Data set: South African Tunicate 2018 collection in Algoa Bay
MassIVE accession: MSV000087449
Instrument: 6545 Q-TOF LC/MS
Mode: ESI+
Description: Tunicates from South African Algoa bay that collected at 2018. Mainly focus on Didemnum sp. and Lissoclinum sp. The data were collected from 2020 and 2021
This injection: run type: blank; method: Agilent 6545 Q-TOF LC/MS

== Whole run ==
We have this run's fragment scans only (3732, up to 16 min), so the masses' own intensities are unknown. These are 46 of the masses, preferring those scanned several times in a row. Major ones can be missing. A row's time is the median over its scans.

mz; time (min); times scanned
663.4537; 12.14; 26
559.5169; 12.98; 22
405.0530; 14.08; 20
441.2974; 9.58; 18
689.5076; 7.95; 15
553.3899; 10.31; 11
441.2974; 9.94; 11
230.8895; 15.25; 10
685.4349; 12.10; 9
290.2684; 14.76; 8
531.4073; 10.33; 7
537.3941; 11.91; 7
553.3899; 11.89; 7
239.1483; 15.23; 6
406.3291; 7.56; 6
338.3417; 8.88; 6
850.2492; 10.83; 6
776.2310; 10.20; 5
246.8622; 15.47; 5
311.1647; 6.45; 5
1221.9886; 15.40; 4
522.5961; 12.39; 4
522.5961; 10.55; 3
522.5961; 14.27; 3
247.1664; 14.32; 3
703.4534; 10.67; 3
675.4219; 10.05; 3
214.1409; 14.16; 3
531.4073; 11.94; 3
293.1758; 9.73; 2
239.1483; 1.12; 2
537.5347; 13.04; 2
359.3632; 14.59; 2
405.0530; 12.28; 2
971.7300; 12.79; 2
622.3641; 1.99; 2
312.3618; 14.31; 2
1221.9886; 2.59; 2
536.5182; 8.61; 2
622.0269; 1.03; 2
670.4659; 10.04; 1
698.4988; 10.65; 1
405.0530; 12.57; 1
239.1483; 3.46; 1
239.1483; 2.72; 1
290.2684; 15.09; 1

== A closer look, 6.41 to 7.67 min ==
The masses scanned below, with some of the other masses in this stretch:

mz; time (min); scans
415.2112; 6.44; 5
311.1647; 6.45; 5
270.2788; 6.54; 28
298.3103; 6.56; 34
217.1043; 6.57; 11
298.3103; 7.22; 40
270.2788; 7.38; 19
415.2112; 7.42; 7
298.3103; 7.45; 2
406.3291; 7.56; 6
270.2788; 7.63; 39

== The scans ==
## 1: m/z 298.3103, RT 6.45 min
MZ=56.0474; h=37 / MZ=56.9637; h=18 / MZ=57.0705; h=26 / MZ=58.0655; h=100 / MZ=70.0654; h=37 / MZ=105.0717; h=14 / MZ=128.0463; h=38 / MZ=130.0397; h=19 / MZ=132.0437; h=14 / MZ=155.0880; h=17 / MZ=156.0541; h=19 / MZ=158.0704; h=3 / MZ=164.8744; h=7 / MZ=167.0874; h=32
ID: Tentatively Tridemorph, CCCCCCCCCCCCCN1CC(C)OC(C)C1 or a related isomer (C19H39NO, [M+H]+). Much of the strong signal is not assigned to this ion.

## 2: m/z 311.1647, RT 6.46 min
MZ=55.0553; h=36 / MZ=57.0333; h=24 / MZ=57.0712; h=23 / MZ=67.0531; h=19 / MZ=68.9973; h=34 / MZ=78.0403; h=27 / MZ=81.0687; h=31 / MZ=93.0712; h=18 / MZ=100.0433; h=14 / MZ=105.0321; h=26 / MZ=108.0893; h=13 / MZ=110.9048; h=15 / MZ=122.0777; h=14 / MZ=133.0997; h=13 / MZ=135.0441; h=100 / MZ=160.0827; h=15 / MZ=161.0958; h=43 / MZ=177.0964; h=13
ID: Tentatively Avobenzone, COc1ccc(C(=O)CC(=O)c2ccc(C(C)(C)C)cc2)cc1 (C20H22O3, [M+H]+).

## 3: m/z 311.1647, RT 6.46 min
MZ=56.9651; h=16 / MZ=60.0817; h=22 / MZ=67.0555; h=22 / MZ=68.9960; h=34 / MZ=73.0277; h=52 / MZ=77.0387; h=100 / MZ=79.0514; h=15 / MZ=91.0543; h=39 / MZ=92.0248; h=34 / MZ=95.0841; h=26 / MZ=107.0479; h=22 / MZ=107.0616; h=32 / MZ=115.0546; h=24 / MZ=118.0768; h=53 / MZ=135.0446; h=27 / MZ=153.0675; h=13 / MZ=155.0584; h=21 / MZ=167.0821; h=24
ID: Ion C20H23O3+, likely [M+H]+ of C20H22O3; structure open.
Chance of each structure for C20H22O3 [M+H]+:
  Avobenzone, COc1ccc(C(=O)CC(=O)c2ccc(C(C)(C)C)cc2)cc1, p=0.44
  other, p=0.56
Annotated peaks:
  m/z 135.0446 C8H7O2+ (loss of C12H16O)
  m/z 118.0768 C9H10+•
  m/z 115.0546 C9H7+ (loss of C11H16O3)
  m/z 92.0248 C6H4O+•
  m/z 91.0543 C7H7+
  m/z 77.0387 C6H5+
  m/z 73.0277 C3H5O2+

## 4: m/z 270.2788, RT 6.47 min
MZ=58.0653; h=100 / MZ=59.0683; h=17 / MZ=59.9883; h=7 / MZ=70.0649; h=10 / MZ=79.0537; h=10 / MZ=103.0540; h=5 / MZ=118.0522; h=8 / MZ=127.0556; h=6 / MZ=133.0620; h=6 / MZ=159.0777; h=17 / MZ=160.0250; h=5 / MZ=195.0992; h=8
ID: Tentative composition C17H36NO+.
Annotated peaks:
  m/z 79.0537 C6H7+
  m/z 70.0649 C4H8N+
  m/z 58.0653 C3H8N+

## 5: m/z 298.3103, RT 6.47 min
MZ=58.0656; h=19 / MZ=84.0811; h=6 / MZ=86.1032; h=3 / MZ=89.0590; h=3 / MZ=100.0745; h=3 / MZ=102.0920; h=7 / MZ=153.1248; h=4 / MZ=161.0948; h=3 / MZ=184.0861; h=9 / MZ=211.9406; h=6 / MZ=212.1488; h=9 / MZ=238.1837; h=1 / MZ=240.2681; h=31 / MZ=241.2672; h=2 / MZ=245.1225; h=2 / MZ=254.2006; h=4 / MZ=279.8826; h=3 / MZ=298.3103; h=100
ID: Tentative composition C19H40NO+.
Chance of each structure for C19H39NO [M+H]+:
  4-(tetradecylamino)pentan-2-one, CCCCCCCCCCCCCCNC(C)CC(C)=O, p=0.11
  other, p=0.89
Annotated peaks:
  m/z 298.3103 precursor
  m/z 240.2681 C16H34N+ (loss of C3H6O)
  m/z 102.0920 C5H12NO+ (loss of C14H28)
  m/z 84.0811 C5H10N+
  m/z 58.0656 C3H8N+

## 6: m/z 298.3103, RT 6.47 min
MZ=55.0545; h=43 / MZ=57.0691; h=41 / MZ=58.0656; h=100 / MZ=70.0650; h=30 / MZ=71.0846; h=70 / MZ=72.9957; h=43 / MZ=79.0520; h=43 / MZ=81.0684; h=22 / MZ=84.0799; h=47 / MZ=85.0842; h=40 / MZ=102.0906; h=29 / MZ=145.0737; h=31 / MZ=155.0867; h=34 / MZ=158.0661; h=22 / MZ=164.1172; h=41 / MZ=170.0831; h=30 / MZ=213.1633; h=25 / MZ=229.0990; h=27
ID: Ion C19H40NO+, likely [M+H]+ of C19H39NO; structure open.

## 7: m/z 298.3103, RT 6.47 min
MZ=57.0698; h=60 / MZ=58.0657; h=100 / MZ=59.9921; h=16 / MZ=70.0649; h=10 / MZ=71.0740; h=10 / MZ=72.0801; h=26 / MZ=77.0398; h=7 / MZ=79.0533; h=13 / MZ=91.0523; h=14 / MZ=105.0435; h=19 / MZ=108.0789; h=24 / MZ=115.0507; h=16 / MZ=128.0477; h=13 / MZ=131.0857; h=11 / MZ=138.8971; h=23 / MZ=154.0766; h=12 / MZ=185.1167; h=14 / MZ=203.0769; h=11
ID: Ion C19H40NO+, likely [M+H]+ of C19H39NO; structure open.
Chance of each structure for C19H39NO [M+H]+:
  Tridemorph, CCCCCCCCCCCCCN1CC(C)OC(C)C1, p=0.22
  other, p=0.78
Annotated peaks:
  m/z 79.0533 C6H7+
  m/z 72.0801 C4H10N+
  m/z 70.0649 C4H8N+
  m/z 58.0657 C3H8N+
  m/z 57.0698 C4H9+

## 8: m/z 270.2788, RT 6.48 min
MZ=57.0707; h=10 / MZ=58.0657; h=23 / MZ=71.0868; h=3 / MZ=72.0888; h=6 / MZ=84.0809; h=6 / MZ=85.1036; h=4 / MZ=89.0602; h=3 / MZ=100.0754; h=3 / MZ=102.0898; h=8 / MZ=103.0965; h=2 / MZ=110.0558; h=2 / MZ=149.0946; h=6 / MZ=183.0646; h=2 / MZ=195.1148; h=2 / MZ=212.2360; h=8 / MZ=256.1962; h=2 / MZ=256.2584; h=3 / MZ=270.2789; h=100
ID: Tentative composition C17H36NO+. A better scan would help confirm this.
Annotated peaks:
  m/z 270.2789 precursor
  m/z 212.2360 C14H30N+ (loss of C3H6O)
  m/z 100.0754 C5H10NO+ (loss of C12H26)
  m/z 84.0809 C5H10N+ (loss of C12H26O)
  m/z 58.0657 C3H8N+
  m/z 57.0707 C4H9+

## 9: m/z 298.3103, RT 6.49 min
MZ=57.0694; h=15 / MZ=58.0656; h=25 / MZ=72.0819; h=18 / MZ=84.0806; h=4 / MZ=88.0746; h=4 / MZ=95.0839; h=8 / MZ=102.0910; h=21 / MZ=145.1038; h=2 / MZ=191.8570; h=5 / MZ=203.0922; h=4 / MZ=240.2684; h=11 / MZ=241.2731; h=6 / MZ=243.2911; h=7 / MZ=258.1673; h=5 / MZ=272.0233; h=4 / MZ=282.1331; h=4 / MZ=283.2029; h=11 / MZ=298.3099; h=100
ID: Ion C19H40NO+, likely [M+H]+ of C19H39NO; structure open.
Annotated peaks:
  m/z 298.3099 precursor
  m/z 240.2684 C16H34N+ (loss of C3H6O)
  m/z 102.0910 C5H12NO+ (loss of C14H28)
  m/z 84.0806 C5H10N+
  m/z 58.0656 C3H8N+
  m/z 57.0694 C4H9+

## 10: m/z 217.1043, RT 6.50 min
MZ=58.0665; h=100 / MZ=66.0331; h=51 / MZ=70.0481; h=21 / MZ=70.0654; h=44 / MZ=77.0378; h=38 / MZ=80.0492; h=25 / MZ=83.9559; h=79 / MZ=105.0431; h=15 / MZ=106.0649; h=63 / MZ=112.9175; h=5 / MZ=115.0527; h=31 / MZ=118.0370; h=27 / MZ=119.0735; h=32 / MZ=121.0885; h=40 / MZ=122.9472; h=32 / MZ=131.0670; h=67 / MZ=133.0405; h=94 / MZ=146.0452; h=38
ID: Fragments with one fitting formula: 106.0649 C7H8N+, 80.0492 C5H6N+, 77.0378 C6H5+, 70.0654 C4H8N+, 66.0331 C4H4N+.

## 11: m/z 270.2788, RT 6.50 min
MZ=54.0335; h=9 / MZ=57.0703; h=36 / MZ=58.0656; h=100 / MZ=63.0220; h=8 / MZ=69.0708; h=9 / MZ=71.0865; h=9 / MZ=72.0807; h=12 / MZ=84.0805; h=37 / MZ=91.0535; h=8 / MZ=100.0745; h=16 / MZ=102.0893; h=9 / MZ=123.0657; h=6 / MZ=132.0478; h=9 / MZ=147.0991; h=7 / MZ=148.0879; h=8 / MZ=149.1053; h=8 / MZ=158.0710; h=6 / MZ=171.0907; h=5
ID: Ion C17H36NO+, likely [M]+ of C17H36NO; structure open.
Chance of each structure for C17H36NO [M]+:
  dodecyl-[(E)-3-hydroxyprop-1-enyl]-dimethylazanium, CCCCCCCCCCCC[N+](C)(C)C=CCO, p=0.27
  dodecyl-dimethyl-(oxiran-2-ylmethyl)azanium, CCCCCCCCCCCC[N+](C)(C)CC1CO1, p=0.10
  dodecyl-dimethyl-(2-oxopropyl)azanium, CCCCCCCCCCCC[N+](C)(C)CC(C)=O, p=0.04
  other, p=0.59
Annotated peaks:
  m/z 84.0805 C5H10N+ (loss of C12H26O)
  m/z 72.0807 C4H10N+ (loss of C13H26O)
  m/z 69.0708 C5H9+
  m/z 58.0656 C3H8N+
  m/z 57.0703 C4H9+
  m/z 54.0335 C3H4N+

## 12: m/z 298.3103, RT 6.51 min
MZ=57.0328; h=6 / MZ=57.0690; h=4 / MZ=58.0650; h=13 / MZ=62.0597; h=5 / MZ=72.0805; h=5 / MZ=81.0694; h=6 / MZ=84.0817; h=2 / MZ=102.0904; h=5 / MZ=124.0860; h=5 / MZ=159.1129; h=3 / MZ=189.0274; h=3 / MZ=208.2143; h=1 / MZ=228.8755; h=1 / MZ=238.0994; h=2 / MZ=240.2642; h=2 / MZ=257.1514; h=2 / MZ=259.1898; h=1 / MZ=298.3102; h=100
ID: Ion C19H40NO+, likely [M+H]+ of C19H39NO; structure open.
Annotated peaks:
  m/z 298.3102 precursor
  m/z 102.0904 C5H12NO+ (loss of C14H28)
  m/z 84.0817 C5H10N+
  m/z 81.0694 C6H9+
  m/z 72.0805 C4H10N+
  m/z 62.0597 C2H8NO+
  m/z 58.0650 C3H8N+
  m/z 57.0690 C4H9+
  m/z 57.0328 C3H5O+

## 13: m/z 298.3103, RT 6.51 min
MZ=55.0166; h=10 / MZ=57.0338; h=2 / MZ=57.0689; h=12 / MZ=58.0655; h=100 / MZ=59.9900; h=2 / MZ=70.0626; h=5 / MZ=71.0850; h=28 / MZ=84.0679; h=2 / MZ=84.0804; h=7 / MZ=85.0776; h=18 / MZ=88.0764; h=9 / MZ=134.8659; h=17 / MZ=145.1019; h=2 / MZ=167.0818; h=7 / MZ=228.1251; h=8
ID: Ion C19H40NO+, likely [M+H]+ of C19H39NO; structure open.
Annotated peaks:
  m/z 88.0764 C4H10NO+
  m/z 84.0804 C5H10N+
  m/z 71.0850 C5H11+
  m/z 58.0655 C3H8N+
  m/z 57.0689 C4H9+

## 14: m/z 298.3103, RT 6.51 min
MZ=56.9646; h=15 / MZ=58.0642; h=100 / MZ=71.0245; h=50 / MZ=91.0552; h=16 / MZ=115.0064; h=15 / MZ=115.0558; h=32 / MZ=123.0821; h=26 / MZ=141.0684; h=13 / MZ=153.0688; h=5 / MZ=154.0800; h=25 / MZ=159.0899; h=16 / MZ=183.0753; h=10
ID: Ion C19H40NO+, likely [M+H]+ of C19H39NO; structure open. Much of the strong signal is not assigned to this ion.

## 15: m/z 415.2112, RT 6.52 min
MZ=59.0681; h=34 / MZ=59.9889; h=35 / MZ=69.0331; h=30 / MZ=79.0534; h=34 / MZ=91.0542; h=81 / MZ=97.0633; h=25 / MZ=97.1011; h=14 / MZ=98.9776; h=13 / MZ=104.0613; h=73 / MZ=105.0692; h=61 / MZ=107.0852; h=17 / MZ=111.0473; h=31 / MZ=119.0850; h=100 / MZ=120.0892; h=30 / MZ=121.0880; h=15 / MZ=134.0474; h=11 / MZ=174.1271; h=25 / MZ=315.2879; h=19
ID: Tentative composition C24H31O6+.
Annotated peaks:
  m/z 119.0850 C9H11+
  m/z 107.0852 C8H11+
  m/z 105.0692 C8H9+
  m/z 104.0613 C8H8+•
  m/z 97.1011 C7H13+
  m/z 91.0542 C7H7+
  m/z 79.0534 C6H7+
  m/z 69.0331 C4H5O+

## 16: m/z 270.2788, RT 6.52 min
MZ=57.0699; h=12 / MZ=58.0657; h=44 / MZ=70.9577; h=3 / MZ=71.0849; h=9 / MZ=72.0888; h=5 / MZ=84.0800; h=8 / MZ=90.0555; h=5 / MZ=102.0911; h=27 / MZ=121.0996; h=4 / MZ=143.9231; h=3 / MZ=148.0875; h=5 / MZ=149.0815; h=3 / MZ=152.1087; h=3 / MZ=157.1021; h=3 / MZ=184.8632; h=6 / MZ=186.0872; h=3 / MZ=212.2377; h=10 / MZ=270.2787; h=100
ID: Ion C17H36NO+, likely [M]+ of C17H36NO; structure open.
Chance of each structure for C17H36NO [M]+:
  dodecyl-[(E)-3-hydroxyprop-1-enyl]-dimethylazanium, CCCCCCCCCCCC[N+](C)(C)C=CCO, p=0.26
  dodecyl-dimethyl-(oxiran-2-ylmethyl)azanium, CCCCCCCCCCCC[N+](C)(C)CC1CO1, p=0.10
  dodecyl-dimethyl-(2-oxopropyl)azanium, CCCCCCCCCCCC[N+](C)(C)CC(C)=O, p=0.04
  other, p=0.60
Annotated peaks:
  m/z 270.2787 precursor
  m/z 212.2377 C14H30N+ (loss of C3H6O)
  m/z 102.0911 C5H12NO+ (loss of C12H24)
  m/z 84.0800 C5H10N+ (loss of C12H26O)
  m/z 71.0849 C5H11+ (loss of C12H25NO)
  m/z 58.0657 C3H8N+
  m/z 57.0699 C4H9+

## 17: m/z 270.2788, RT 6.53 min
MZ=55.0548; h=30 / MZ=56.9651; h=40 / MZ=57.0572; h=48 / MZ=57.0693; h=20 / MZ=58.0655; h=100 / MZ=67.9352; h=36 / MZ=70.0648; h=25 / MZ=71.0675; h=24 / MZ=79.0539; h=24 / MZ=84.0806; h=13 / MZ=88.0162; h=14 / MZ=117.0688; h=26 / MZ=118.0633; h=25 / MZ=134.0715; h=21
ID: Tentative composition C17H36NO+.
Annotated peaks:
  m/z 84.0806 C5H10N+ (loss of C12H26O)
  m/z 79.0539 C6H7+
  m/z 70.0648 C4H8N+
  m/z 58.0655 C3H8N+
  m/z 57.0693 C4H9+
  m/z 55.0548 C4H7+

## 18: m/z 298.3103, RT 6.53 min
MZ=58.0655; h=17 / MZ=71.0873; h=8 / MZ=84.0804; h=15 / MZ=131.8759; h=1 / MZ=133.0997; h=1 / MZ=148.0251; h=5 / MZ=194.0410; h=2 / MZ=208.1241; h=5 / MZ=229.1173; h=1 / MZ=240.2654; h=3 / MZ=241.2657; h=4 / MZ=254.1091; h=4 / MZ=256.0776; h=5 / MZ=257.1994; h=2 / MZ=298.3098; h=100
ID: Ion C19H40NO+, likely [M+H]+ of C19H39NO; structure open.

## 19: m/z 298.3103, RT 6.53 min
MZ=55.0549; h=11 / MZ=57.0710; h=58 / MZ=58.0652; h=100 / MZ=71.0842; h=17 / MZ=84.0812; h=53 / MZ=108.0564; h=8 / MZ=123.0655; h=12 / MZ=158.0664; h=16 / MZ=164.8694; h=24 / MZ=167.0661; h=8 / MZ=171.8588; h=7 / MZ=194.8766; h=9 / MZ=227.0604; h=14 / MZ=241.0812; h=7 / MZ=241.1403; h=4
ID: Ion C19H40NO+, likely [M+H]+ of C19H39NO; structure open. A better scan would help confirm this.
Annotated peaks:
  m/z 84.0812 C5H10N+
  m/z 58.0652 C3H8N+
  m/z 55.0549 C4H7+

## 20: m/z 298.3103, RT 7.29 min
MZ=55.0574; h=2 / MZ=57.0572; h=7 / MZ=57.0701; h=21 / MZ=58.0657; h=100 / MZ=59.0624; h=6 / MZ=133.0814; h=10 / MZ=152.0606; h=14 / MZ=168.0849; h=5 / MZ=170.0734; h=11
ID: The ion is C19H40NO+.
Chance of each structure:
  dimethyl-(2-oxopropyl)-tetradecylazanium, CCCCCCCCCCCCCC[N+](C)(C)CC(C)=O as [M]+, p=0.16
  Tridemorph, CCCCCCCCCCCCCN1CC(C)OC(C)C1 as [M+H]+, p=0.04
  other, p=0.80
Annotated peaks:
  m/z 58.0657 C3H8N+
  m/z 57.0701 C4H9+

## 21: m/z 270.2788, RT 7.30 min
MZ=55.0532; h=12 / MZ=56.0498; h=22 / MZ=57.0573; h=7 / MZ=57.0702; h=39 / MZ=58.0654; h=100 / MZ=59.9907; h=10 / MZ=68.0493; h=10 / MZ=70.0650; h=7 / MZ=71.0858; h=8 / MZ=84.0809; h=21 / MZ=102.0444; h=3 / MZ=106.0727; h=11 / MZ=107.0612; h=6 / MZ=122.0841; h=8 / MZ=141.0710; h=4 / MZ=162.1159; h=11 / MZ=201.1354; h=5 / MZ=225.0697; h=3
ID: The ion is C17H36NO+.
Annotated peaks:
  m/z 84.0809 C5H10N+ (loss of C12H26O)
  m/z 71.0858 C5H11+ (loss of C12H25NO)
  m/z 70.0650 C4H8N+
  m/z 68.0493 C4H6N+
  m/z 58.0654 C3H8N+
  m/z 57.0702 C4H9+
  m/z 56.0498 C3H6N+
  m/z 55.0532 C4H7+

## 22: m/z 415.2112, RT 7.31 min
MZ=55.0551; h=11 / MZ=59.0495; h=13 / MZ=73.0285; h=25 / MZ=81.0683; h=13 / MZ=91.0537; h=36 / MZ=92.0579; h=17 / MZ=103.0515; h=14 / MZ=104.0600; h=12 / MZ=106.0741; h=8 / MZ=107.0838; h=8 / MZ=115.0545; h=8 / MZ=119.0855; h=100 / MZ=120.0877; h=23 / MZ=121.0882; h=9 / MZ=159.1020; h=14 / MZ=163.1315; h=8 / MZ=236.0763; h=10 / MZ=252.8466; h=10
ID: The ion is C24H31O6+.
Chance of each structure:
  Schizandrin, COc1cc2c(c(OC)c1OC)-c1c(cc(OC)c(OC)c1OC)CC(C)(O)C(C)C2 as [M+H-H2O]+, p=0.24
  CCc1ccc(C2OC3COC(c4ccc(CC)cc4)OC3C(C(O)CO)O2)cc1 as [M+H]+, p=0.12
  other, p=0.64
Annotated peaks:
  m/z 159.1020 C8H15O3+
  m/z 119.0855 C9H11+
  m/z 115.0545 C9H7+
  m/z 91.0537 C7H7+
  m/z 73.0285 C3H5O2+
  m/z 59.0495 C3H7O+
  m/z 55.0551 C4H7+

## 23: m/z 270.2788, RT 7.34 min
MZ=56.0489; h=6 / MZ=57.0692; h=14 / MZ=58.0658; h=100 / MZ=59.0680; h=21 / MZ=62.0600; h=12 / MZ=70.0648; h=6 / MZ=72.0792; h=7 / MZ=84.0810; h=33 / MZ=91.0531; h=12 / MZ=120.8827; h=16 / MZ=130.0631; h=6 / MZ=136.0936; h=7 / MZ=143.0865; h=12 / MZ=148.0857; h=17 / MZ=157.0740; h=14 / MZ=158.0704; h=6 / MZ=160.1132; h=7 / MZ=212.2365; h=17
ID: The ion is C17H36NO+.
Annotated peaks:
  m/z 212.2365 C14H30N+ (loss of C3H6O)
  m/z 84.0810 C5H10N+ (loss of C12H26O)
  m/z 70.0648 C4H8N+
  m/z 62.0600 C2H8NO+
  m/z 58.0658 C3H8N+
  m/z 57.0692 C4H9+
  m/z 56.0489 C3H6N+

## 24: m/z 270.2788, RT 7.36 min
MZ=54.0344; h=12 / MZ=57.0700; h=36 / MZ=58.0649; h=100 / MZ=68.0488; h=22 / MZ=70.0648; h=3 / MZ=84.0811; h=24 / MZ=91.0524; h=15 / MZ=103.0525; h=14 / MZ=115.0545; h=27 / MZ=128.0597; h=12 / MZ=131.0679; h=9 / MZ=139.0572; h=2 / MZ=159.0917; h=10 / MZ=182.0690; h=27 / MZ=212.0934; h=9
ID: The ion is C17H36NO+.
Annotated peaks:
  m/z 84.0811 C5H10N+ (loss of C12H26O)
  m/z 68.0488 C4H6N+
  m/z 58.0649 C3H8N+
  m/z 57.0700 C4H9+
  m/z 54.0344 C3H4N+

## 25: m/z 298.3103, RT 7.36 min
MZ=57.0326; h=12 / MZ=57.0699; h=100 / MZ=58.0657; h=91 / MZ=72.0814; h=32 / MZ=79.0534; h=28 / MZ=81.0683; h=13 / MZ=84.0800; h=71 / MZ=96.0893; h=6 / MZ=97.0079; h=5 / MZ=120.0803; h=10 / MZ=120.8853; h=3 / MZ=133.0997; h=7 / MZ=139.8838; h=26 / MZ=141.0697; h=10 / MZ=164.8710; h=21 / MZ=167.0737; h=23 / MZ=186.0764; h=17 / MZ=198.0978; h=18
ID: The ion is C19H40NO+.
Chance of each structure for C19H40NO [M]+:
  dimethyl-(oxiran-2-ylmethyl)-tetradecylazanium, CCCCCCCCCCCCCC[N+](C)(C)CC1CO1, p=0.13
  other, p=0.87
Annotated peaks:
  m/z 84.0800 C5H10N+
  m/z 79.0534 C6H7+
  m/z 72.0814 C4H10N+
  m/z 58.0657 C3H8N+
  m/z 57.0699 C4H9+
  m/z 57.0326 C3H5O+

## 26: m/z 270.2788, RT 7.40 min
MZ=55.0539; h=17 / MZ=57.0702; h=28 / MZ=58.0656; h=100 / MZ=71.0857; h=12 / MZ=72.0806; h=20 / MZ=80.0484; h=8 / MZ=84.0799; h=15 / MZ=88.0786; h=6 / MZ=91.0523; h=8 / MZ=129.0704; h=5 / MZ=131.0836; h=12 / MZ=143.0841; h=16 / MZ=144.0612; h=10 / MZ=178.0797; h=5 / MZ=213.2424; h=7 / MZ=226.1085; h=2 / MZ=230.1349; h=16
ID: The ion is C17H36NO+.
Annotated peaks:
  m/z 84.0799 C5H10N+ (loss of C12H26O)
  m/z 72.0806 C4H10N+ (loss of C13H26O)
  m/z 71.0857 C5H11+ (loss of C12H25NO)
  m/z 58.0656 C3H8N+
  m/z 57.0702 C4H9+
  m/z 55.0539 C4H7+

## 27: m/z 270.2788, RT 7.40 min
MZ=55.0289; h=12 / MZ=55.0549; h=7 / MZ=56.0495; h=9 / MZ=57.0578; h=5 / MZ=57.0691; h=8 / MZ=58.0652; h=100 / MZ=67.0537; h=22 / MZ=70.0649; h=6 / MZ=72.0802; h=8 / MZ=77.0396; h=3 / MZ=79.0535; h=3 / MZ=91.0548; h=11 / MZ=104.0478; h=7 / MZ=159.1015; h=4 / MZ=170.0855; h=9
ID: The ion is C17H36NO+.
Annotated peaks:
  m/z 72.0802 C4H10N+ (loss of C13H26O)
  m/z 70.0649 C4H8N+
  m/z 67.0537 C5H7+
  m/z 58.0652 C3H8N+
  m/z 57.0691 C4H9+
  m/z 56.0495 C3H6N+
  m/z 55.0549 C4H7+

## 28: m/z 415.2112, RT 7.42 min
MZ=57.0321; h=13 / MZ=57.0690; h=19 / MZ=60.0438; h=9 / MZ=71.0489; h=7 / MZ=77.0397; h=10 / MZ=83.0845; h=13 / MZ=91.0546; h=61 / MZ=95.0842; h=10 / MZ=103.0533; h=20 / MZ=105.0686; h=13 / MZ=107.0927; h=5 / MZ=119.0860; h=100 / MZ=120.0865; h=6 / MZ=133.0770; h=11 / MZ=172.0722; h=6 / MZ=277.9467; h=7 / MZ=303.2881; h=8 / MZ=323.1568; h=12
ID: The ion is C24H31O6+.
Chance of each structure:
  CCc1ccc(C2OC3COC(c4ccc(CC)cc4)OC3C(C(O)CO)O2)cc1 as [M+H]+, p=0.20
  Schizandrin, COc1cc2c(c(OC)c1OC)-c1c(cc(OC)c(OC)c1OC)CC(C)(O)C(C)C2 as [M+H-H2O]+, p=0.17
  other, p=0.63
Annotated peaks:
  m/z 119.0860 C9H11+
  m/z 103.0533 C8H7+
  m/z 91.0546 C7H7+
  m/z 83.0845 C6H11+
  m/z 71.0489 C4H7O+
  m/z 57.0690 C4H9+

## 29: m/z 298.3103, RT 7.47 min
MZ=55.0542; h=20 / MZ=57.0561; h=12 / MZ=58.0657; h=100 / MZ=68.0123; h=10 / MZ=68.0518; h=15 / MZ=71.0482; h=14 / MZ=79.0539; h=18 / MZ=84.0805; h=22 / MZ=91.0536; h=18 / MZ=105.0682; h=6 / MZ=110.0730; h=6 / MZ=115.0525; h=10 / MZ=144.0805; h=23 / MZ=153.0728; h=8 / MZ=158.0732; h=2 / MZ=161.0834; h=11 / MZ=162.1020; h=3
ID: Tentative composition C19H40NO+.
Chance of each structure for C19H40NO [M]+:
  CC(=O)CCCCCCCCCCCCCC[N+](C)(C)C (in silico), p=0.11
  other, p=0.89
Annotated peaks:
  m/z 84.0805 C5H10N+
  m/z 79.0539 C6H7+
  m/z 71.0482 C4H7O+
  m/z 58.0657 C3H8N+
  m/z 55.0542 C4H7+

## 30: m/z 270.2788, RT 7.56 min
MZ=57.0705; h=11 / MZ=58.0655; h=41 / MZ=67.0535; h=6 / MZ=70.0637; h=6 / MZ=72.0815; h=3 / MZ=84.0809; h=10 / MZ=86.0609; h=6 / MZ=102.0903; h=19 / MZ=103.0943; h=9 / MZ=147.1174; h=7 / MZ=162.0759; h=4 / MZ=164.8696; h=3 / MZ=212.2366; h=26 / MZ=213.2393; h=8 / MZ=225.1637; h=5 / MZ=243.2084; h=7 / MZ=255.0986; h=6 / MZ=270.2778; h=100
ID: The ion is C17H36NO+.
Annotated peaks:
  m/z 270.2778 precursor
  m/z 212.2366 C14H30N+ (loss of C3H6O)
  m/z 102.0903 C5H12NO+ (loss of C12H24)
  m/z 86.0609 C4H8NO+ (loss of C13H28)
  m/z 84.0809 C5H10N+ (loss of C12H26O)
  m/z 72.0815 C4H10N+ (loss of C13H26O)
  m/z 67.0535 C5H7+
  m/z 58.0655 C3H8N+
  m/z 57.0705 C4H9+

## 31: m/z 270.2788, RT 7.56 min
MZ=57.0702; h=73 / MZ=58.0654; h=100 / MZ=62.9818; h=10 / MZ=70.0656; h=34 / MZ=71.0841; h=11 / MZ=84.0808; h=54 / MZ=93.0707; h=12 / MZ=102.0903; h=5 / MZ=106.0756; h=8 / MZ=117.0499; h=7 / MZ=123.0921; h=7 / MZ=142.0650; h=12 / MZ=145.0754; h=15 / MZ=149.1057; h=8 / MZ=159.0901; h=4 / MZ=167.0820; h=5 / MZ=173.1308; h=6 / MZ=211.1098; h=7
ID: The ion is C17H36NO+.
Annotated peaks:
  m/z 102.0903 C5H12NO+ (loss of C12H24)
  m/z 93.0707 C7H9+
  m/z 84.0808 C5H10N+ (loss of C12H26O)
  m/z 70.0656 C4H8N+
  m/z 58.0654 C3H8N+
  m/z 57.0702 C4H9+

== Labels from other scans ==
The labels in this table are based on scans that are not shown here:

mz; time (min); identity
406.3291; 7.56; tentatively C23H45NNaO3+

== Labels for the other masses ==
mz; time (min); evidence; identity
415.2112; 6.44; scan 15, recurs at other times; tentatively C24H31O6+ (perhaps background, or a peak's tail)
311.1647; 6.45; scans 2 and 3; tentatively Avobenzone, C20H22O3 [M+H]+
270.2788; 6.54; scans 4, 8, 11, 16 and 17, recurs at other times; probably C17H36NO [M]+ (perhaps background, or a peak's tail)
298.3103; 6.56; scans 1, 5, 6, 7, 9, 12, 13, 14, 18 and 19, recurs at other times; tentatively Tridemorph or an isomer, C19H39NO [M+H]+ (the spectrum may be mixed) (perhaps background, or a peak's tail)
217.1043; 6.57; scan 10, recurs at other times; no label (perhaps background, or a peak's tail)
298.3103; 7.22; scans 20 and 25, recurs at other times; C19H40NO+ (perhaps background, or a peak's tail)
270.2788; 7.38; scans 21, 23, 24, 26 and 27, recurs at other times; C17H36NO+ (perhaps background, or a peak's tail)
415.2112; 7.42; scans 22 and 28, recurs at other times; C24H31O6+ (perhaps background, or a peak's tail)
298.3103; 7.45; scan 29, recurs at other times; tentatively C19H40NO+ (perhaps background, or a peak's tail)
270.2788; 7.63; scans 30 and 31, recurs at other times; C17H36NO+ (perhaps background, or a peak's tail)